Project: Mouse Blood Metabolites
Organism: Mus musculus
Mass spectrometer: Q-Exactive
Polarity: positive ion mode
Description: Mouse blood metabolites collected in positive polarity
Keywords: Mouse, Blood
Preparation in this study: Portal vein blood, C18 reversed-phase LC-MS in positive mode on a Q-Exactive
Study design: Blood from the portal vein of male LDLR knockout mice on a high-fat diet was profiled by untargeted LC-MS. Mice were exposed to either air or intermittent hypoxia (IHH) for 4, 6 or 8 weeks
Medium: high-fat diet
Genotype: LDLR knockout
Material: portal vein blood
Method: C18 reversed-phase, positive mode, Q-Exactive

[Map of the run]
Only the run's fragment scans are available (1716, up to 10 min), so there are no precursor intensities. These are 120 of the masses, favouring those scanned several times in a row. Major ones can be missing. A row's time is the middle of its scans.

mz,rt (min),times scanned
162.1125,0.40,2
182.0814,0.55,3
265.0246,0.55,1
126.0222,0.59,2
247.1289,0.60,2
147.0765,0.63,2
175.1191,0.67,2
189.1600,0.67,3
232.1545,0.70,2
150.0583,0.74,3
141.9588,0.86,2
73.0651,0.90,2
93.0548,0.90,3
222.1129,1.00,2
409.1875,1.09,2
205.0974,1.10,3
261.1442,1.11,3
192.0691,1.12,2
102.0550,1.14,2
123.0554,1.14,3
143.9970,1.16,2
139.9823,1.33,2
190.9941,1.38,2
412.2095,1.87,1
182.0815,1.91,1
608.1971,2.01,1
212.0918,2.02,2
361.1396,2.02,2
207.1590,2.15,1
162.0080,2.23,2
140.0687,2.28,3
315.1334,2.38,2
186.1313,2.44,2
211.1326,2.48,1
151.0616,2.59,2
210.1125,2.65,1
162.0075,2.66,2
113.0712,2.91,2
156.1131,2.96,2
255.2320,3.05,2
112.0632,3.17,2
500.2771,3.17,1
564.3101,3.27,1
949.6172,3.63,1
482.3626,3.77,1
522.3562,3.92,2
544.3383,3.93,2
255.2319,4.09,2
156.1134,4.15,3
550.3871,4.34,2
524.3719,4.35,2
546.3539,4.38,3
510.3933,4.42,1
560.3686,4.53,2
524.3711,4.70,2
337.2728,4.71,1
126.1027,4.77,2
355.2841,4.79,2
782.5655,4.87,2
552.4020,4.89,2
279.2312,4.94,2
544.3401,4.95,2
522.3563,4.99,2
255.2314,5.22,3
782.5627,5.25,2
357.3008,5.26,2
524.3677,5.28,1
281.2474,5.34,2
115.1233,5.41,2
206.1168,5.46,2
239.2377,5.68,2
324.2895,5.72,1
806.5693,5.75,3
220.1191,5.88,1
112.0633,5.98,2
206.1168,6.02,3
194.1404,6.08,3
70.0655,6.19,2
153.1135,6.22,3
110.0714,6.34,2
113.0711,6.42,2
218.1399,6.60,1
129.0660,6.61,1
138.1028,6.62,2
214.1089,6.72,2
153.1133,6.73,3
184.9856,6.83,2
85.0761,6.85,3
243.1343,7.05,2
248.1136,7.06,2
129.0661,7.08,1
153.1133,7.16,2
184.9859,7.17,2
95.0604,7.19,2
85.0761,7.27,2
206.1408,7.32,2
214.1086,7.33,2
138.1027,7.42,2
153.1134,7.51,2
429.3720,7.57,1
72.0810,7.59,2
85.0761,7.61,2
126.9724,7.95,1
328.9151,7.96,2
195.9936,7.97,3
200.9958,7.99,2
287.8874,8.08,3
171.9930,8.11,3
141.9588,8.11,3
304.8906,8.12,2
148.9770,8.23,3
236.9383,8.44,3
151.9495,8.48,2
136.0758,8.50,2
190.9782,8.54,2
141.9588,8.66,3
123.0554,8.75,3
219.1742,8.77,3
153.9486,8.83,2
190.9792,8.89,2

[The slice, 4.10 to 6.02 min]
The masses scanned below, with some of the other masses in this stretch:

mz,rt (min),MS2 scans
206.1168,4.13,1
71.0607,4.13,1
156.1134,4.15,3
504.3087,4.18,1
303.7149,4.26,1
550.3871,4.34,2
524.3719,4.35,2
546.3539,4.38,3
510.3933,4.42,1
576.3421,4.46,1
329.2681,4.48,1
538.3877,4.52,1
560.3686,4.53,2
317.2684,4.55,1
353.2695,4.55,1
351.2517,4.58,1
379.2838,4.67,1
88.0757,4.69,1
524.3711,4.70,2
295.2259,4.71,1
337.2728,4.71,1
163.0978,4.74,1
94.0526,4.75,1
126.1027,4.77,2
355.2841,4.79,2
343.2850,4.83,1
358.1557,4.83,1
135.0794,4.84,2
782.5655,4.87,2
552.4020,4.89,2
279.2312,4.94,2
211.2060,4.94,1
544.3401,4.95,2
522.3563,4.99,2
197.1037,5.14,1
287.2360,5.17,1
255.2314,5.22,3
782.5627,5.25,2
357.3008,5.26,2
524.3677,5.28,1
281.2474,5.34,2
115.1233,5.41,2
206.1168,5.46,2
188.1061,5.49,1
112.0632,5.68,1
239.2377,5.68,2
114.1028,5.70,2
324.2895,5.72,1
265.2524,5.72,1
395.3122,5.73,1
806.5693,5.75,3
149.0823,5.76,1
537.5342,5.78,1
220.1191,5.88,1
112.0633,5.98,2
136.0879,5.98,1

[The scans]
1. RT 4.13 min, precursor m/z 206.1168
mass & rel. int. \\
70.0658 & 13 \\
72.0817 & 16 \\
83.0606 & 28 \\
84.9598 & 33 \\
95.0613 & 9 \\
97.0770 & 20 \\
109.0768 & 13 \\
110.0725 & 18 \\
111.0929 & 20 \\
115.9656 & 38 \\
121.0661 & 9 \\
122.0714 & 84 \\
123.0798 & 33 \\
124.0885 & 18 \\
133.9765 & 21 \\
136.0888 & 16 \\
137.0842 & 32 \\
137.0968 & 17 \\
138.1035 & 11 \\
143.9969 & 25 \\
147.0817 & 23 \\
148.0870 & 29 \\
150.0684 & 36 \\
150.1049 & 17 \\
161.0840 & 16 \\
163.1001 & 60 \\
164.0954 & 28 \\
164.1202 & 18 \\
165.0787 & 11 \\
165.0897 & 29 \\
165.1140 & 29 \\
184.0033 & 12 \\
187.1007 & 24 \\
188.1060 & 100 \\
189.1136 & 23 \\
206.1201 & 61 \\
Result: Mass differences fit H2O to 188.1060. Small ions: 137.0968 C9H13O+, 97.0770 C5H9N2+, 83.0606 C4H7N2+, 72.0817 C4H10N+, 70.0658 C4H8N+. No confident formula. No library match.

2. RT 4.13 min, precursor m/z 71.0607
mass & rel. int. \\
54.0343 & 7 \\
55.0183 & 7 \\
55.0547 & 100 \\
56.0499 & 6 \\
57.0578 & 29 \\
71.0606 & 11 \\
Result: Likely formula C3H6N2 ([M+H]+, ion C3H7N2+). Much of the strong signal is not assigned to this ion.

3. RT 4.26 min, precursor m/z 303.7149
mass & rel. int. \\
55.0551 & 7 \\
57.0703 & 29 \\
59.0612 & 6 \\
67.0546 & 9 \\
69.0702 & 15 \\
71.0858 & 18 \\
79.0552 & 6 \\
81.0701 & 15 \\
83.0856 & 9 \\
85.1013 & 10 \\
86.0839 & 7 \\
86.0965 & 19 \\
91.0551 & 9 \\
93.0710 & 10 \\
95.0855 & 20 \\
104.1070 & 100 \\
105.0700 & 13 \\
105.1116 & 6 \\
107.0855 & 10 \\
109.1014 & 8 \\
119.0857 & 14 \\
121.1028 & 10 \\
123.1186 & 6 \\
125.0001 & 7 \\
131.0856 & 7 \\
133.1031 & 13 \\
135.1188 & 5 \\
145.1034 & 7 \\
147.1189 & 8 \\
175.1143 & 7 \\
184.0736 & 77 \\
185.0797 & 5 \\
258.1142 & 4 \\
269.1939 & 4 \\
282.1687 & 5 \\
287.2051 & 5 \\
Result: Small ions: 95.0855 C7H11+, 93.0710 C7H9+, 91.0551 C7H7+, 86.0965 C5H12N+, 85.1013 C6H13+, 83.0856 C6H11+, 81.0701 C6H9+, 79.0552 C6H7+, 71.0858 C5H11+, 69.0702 C5H9+, 67.0546 C5H7+, 59.0612 C2H7N2+, 57.0703 C4H9+, 55.0551 C4H7+. No confident formula. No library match.

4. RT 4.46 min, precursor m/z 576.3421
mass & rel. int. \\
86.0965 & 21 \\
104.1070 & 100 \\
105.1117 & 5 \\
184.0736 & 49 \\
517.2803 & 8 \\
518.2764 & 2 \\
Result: [M+K]+ of C27H56NO7P; a weak lead is CCCCCCCCCCCCCCCCCC(=O)OCC(O)COP(=O)([O-])OCCC[N+](C)(C)C or something close to it. This ion alone may not settle the call.
Fragment ions:
- 86.0965 C5H12N+
- 104.1070 C5H14NO+

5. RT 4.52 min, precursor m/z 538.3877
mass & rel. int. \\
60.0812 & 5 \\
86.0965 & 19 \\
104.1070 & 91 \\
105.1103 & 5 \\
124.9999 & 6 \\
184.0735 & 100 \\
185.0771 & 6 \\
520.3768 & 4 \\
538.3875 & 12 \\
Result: Comes out with scan 4, and together they fit one molecule, C27H56NO7P, as [M+K]+ there and [M+H]+ here. Fragments are those of a lysophosphatidylcholine. Mass fits LPC 19:0, C27H56NO7P, as [M+H]+. The spectrum gives chain length, not branching or attachment site.
Fragment ions:
- 60.0812 C3H10N+
- 86.0965 C5H12N+
- 104.1070 C5H14NO+
- 124.9999 C2H6O4P+
- 184.0735 C5H15NO4P+
- 538.3875 C27H57NO7P+ (precursor)

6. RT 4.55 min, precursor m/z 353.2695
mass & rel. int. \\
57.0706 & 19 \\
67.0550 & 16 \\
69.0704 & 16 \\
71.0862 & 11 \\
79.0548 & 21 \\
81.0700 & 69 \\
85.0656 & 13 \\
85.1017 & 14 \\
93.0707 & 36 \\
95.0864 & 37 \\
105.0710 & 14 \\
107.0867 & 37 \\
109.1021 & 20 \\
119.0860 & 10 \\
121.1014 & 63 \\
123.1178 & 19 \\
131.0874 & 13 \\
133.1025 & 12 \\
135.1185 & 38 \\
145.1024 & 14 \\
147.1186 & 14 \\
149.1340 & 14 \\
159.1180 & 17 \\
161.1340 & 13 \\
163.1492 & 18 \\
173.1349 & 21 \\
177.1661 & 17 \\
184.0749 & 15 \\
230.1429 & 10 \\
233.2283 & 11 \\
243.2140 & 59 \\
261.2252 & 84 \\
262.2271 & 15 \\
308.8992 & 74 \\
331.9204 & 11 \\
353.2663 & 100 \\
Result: The ion is C21H37O4+.
Fragment ions:
- 57.0706 C4H9+
- 67.0550 C5H7+
- 69.0704 C5H9+
- 71.0862 C5H11+
- 79.0548 C6H7+
- 81.0700 C6H9+
- 85.0656 C5H9O+
- 85.1017 C6H13+
- 93.0707 C7H9+
- 95.0864 C7H11+
- 105.0710 C8H9+
- 107.0867 C8H11+
- 109.1021 C8H13+
- 119.0860 C9H11+
- 121.1014 C9H13+
- 123.1178 C9H15+
- 145.1024 C11H13+
- 159.1180 C12H15+
- 163.1492 C12H19+
- 353.2663 C21H37O4+ (precursor)

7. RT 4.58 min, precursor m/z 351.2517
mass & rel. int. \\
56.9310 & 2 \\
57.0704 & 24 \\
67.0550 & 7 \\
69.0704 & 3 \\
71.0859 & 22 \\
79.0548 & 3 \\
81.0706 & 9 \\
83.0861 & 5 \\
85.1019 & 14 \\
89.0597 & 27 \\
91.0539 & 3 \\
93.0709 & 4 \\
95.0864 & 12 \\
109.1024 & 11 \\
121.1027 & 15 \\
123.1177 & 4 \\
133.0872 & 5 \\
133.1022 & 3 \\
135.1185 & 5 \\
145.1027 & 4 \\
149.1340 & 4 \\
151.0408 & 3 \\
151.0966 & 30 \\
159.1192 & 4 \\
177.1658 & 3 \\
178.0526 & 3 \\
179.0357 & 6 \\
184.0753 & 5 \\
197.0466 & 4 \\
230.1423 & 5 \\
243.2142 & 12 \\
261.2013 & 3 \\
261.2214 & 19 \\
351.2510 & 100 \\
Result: Small ions: 133.1022 C10H13+, 123.1177 C9H15+, 95.0864 C7H11+, 93.0709 C7H9+, 91.0539 C7H7+, 89.0597 C4H9O2+, 85.1019 C6H13+, 83.0861 C6H11+, 81.0706 C6H9+, 79.0548 C6H7+, 71.0859 C5H11+, 69.0704 C5H9+, 67.0550 C5H7+, 57.0704 C4H9+. No confident formula. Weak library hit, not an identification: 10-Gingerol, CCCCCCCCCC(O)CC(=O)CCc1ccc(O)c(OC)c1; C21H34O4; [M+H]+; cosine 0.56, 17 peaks.

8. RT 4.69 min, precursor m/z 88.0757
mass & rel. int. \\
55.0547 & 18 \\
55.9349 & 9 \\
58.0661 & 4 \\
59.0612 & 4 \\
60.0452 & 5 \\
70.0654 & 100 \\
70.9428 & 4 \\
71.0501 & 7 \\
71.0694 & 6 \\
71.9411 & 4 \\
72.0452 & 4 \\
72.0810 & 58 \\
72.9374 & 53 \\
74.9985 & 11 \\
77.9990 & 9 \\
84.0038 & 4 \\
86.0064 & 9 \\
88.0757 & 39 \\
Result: Likely formula C4H9NO ([M+H]+, ion C4H10NO+).

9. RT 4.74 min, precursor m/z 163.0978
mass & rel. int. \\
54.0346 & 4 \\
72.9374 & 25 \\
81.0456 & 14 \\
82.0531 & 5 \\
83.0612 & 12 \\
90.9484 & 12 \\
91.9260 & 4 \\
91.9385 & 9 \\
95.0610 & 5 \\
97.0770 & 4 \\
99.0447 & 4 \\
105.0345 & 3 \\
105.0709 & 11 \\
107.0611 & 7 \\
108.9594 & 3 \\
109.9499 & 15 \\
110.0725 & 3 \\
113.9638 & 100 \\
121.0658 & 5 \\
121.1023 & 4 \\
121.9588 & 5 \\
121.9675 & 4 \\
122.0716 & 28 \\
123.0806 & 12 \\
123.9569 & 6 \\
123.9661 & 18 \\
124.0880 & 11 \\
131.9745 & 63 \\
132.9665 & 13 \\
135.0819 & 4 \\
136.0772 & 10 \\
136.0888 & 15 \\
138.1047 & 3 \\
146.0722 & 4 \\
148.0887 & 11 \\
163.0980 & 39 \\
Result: The ion is C8H11N4+. A better scan would help confirm this. Much of the strong signal is not assigned to this ion.

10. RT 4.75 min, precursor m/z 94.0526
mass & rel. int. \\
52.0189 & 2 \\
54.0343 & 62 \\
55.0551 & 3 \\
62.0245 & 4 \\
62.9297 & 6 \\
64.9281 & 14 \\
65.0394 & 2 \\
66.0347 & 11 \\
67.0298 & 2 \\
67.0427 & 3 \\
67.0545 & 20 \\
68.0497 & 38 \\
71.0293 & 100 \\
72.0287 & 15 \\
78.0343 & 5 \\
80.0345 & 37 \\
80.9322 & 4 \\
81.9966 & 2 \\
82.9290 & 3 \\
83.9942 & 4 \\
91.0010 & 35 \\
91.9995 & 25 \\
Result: Small ions: 66.0347 C4H4N+, 54.0343 C3H4N+. No confident formula. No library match.

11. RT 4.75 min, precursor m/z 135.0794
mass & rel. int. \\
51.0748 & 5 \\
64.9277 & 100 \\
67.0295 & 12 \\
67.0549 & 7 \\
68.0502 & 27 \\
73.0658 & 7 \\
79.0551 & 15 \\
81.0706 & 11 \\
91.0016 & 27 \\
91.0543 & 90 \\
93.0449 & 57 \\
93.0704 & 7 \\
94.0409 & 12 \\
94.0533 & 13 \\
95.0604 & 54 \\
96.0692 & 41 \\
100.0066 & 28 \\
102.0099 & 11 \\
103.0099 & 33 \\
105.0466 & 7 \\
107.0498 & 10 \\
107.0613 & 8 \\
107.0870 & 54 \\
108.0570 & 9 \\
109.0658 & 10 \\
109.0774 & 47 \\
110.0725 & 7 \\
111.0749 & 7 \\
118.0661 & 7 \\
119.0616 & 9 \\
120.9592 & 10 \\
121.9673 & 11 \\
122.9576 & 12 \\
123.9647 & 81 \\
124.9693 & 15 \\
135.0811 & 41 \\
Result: Tentative composition C9H11O+. The call may need more than this one scan. Much of the strong signal is not assigned to this ion.

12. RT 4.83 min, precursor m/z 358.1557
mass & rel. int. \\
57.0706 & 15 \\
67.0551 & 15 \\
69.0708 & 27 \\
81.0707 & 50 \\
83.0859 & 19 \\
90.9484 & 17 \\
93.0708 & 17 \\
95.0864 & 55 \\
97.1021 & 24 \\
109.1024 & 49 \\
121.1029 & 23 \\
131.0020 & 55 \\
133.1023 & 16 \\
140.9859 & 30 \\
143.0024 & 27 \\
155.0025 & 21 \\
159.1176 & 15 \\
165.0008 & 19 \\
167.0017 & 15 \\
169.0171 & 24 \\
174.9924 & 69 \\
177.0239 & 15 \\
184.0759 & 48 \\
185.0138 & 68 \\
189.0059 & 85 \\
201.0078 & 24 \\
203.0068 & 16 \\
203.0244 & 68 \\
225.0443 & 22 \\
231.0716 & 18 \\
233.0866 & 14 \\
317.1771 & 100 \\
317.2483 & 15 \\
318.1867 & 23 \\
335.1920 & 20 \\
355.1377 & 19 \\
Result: Small ions: 159.1176 C12H15+, 133.1023 C10H13+, 97.1021 C7H13+, 95.0864 C7H11+, 93.0708 C7H9+, 83.0859 C6H11+, 81.0707 C6H9+, 69.0708 C5H9+, 67.0551 C5H7+, 57.0706 C4H9+. No confident formula. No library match.

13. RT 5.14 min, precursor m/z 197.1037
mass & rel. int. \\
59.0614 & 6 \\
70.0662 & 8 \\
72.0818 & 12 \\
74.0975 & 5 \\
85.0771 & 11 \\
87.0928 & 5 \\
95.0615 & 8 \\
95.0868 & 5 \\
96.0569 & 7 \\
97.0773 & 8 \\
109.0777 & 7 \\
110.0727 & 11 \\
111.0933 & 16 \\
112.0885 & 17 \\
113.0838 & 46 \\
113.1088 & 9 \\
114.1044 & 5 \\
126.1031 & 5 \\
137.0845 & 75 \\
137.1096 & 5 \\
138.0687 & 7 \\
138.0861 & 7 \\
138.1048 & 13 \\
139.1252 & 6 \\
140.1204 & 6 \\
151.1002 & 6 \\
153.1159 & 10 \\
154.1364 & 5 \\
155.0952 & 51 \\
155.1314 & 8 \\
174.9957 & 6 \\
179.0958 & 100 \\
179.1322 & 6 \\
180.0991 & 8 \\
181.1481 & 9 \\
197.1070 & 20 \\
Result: Likely formula C8H12N4O2 ([M+H]+, ion C8H13N4O2+).

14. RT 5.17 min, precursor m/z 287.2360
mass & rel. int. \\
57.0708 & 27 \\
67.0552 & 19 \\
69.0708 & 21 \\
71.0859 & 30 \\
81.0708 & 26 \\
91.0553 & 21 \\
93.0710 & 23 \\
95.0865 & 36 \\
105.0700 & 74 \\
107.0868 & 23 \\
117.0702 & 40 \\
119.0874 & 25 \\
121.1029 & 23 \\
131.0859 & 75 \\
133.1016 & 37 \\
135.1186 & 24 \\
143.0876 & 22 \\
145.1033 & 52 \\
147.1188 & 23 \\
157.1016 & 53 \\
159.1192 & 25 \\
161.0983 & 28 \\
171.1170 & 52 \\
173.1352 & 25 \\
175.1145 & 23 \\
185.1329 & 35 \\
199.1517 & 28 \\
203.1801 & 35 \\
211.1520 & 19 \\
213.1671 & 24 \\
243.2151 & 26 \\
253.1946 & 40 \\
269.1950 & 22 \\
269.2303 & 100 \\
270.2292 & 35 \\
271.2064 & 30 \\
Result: Small ions: 171.1170 C13H15+, 157.1016 C12H13+, 133.1016 C10H13+, 131.0859 C10H11+, 117.0702 C9H9+, 105.0700 C8H9+, 95.0865 C7H11+, 93.0710 C7H9+, 91.0553 C7H7+, 81.0708 C6H9+, 71.0859 C5H11+, 69.0708 C5H9+, 67.0552 C5H7+, 57.0708 C4H9+. No confident formula. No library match.

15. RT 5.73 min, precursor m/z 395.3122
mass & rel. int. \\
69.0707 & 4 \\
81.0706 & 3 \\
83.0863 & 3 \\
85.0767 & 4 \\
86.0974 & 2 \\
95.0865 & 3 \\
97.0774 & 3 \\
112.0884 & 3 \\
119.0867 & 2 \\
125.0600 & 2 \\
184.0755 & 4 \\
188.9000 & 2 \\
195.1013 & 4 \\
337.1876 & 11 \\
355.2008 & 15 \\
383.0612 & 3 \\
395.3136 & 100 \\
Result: Small ions: 119.0867 C9H11+, 95.0865 C7H11+, 86.0974 C5H12N+, 85.0767 C4H9N2+, 83.0863 C6H11+, 81.0706 C6H9+, 69.0707 C5H9+. No confident formula. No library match.

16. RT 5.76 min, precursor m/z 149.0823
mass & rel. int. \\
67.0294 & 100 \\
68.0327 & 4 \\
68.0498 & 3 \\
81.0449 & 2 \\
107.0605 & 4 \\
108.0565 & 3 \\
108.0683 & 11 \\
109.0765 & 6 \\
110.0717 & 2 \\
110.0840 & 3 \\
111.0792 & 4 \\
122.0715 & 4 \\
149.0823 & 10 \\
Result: The ion is C7H9N4+.
Fragment ions:
- 67.0294 C3H3N2+
- 107.0605 C6H7N2+
- 108.0683 C6H8N2+•
- 109.0765 C6H9N2+
- 149.0823 C7H9N4+ (precursor)

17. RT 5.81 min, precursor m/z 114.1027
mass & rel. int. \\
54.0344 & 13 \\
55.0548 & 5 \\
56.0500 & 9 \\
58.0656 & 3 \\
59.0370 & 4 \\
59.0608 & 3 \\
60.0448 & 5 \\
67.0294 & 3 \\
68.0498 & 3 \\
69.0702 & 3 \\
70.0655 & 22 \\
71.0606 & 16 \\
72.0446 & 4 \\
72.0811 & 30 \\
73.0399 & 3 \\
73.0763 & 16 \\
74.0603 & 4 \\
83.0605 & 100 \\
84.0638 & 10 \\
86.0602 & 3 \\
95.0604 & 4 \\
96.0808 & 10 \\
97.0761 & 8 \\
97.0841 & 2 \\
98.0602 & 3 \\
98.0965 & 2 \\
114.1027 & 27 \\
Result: The ion is C5H12N3+.
Fragment ions:
- 54.0344 C3H4N+
- 55.0548 C4H7+
- 56.0500 C3H6N+
- 70.0655 C4H8N+
- 71.0606 C3H7N2+
- 72.0811 C4H10N+
- 73.0763 C3H9N2+
- 83.0605 C4H7N2+
- 97.0761 C5H9N2+
- 114.1027 C5H12N3+ (precursor)

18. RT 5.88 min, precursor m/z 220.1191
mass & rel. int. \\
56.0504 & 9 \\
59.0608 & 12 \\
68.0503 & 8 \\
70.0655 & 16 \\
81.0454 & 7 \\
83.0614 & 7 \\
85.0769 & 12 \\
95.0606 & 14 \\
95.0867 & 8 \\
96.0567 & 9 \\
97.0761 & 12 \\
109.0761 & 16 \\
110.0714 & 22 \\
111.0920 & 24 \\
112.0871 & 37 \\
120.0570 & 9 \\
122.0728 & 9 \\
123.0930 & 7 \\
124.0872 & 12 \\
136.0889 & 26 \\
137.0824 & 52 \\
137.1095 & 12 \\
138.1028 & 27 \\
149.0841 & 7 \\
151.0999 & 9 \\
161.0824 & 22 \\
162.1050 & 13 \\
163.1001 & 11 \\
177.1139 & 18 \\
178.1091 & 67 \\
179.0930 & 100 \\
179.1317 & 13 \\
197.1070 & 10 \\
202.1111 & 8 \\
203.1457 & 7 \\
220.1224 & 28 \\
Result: Tentative composition C10H14N5O+.
Fragment ions:
- 56.0504 C3H6N+
- 59.0608 C2H7N2+
- 68.0503 C4H6N+
- 70.0655 C4H8N+
- 81.0454 C4H5N2+
- 83.0614 C4H7N2+
- 85.0769 C4H9N2+
- 95.0606 C5H7N2+
- 95.0867 C7H11+
- 97.0761 C5H9N2+
- 109.0761 C6H9N2+
- 110.0714 C5H8N3+
- 111.0920 C6H11N2+
- 112.0871 C5H10N3+
- 124.0872 C6H10N3+
- 137.0824 C6H9N4+
- 138.1028 C7H12N3+
- 161.0824 C8H9N4+
- 178.1091 C8H12N5+
- 179.0930 C8H11N4O+

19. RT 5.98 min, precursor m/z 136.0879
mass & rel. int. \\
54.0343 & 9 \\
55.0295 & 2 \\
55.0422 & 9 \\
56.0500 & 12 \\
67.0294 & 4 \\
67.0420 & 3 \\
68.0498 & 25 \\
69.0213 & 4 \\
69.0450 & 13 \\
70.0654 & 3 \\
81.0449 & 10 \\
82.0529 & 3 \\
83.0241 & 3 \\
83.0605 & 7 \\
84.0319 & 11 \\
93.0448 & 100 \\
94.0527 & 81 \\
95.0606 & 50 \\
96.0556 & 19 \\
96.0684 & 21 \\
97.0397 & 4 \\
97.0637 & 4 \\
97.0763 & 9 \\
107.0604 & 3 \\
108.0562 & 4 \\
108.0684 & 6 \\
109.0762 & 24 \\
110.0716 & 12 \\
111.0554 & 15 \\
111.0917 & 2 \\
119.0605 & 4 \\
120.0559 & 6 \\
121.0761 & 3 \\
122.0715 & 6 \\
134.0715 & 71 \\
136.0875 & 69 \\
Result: The ion is C7H10N3+.
Fragment ions:
- 54.0343 C3H4N+
- 56.0500 C3H6N+
- 68.0498 C4H6N+
- 69.0450 C3H5N2+
- 81.0449 C4H5N2+
- 83.0605 C4H7N2+
- 93.0448 C5H5N2+
- 94.0527 C5H6N2+•
- 95.0606 C5H7N2+
- 97.0763 C5H9N2+
- 108.0562 C5H6N3+
- 109.0762 C6H9N2+
- 110.0716 C5H8N3+
- 119.0605 C7H7N2+
- 120.0559 C6H6N3+
- 122.0715 C6H8N3+
- 136.0875 C7H10N3+ (precursor)

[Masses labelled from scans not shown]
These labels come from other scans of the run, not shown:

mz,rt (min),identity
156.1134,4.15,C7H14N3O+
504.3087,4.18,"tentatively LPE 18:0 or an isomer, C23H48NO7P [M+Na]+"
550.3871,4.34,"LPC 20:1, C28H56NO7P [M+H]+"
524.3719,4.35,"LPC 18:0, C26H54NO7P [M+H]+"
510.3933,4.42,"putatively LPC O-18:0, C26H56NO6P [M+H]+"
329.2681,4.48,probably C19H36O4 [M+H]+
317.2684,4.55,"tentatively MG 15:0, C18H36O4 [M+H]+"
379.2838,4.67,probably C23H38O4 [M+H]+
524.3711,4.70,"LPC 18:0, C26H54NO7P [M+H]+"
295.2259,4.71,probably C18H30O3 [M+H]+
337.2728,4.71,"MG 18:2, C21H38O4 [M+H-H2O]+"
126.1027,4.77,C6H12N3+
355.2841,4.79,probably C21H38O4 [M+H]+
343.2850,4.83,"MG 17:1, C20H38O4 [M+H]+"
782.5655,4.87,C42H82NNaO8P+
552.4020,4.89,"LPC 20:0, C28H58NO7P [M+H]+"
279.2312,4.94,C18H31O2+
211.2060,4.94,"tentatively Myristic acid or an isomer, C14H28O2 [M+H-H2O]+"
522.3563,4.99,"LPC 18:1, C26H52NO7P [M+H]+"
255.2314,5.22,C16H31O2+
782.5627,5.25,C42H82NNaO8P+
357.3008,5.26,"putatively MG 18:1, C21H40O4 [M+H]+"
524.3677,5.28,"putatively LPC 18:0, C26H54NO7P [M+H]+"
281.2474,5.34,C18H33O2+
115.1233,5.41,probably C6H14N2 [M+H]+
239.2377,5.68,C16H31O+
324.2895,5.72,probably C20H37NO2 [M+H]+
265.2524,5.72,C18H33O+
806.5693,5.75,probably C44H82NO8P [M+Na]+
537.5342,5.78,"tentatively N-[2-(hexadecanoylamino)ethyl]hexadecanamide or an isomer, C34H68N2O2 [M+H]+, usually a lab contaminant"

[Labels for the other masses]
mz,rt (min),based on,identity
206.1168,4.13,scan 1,unknown
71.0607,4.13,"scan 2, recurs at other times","probably C3H6N2 [M+H]+ (the spectrum may be mixed) (perhaps background, or a peak's tail)"
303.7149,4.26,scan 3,unknown
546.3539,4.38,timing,probably [M+Na]+ of the molecule that gives 524.3719 (LPC 18:0)
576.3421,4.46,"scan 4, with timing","tentatively CCCCCCCCCCCCCCCCCC(=O)OCC(O)COP(=O)([O-])OCCC[N+](C)(C)C or an isomer, C27H56NO7P [M+K]+, though it may just be [M+K]+ of the molecule that gives 538.3877 (LPC 19:0)"
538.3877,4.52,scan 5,"LPC 19:0, C27H56NO7P [M+H]+"
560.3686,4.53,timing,probably [M+Na]+ of the molecule that gives 538.3877 (LPC 19:0)
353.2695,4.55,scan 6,C21H37O4+
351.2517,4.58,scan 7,unknown
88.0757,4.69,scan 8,probably C4H9NO [M+H]+
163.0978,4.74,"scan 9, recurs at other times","probably C8H11N4+ (the spectrum may be mixed) (perhaps background, or a peak's tail)"
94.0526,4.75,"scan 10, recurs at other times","unknown (perhaps background, or a peak's tail)"
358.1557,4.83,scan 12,unknown
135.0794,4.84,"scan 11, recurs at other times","tentatively C9H11O+ (the spectrum may be mixed) (perhaps background, or a peak's tail)"
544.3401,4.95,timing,probably [M+Na]+ of the molecule that gives 522.3563 (LPC 18:1)
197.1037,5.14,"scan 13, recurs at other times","probably C8H12N4O2 [M+H]+ (perhaps background, or a peak's tail)"
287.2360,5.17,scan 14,unknown
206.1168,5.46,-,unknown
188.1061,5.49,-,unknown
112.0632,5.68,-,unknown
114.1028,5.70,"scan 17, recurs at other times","C5H12N3+ (perhaps background, or a peak's tail)"
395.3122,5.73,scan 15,unknown
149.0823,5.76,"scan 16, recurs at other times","C7H9N4+ (perhaps background, or a peak's tail)"
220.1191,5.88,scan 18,tentatively C10H14N5O+
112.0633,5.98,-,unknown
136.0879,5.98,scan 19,C7H10N3+

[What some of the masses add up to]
- At 4.35 min, 2 masses probably come from one molecule, LPC 18:0 (C26H54NO7P): 524.3719 [M+H]+ and 546.3539 [M+Na]+.
- At 4.52 min, 2 masses probably come from one molecule, LPC 19:0 (C27H56NO7P): 538.3877 [M+H]+ and 560.3686 [M+Na]+.
- At 4.99 min, 2 masses probably come from one molecule, LPC 18:1 (C26H52NO7P): 522.3563 [M+H]+ and 544.3401 [M+Na]+.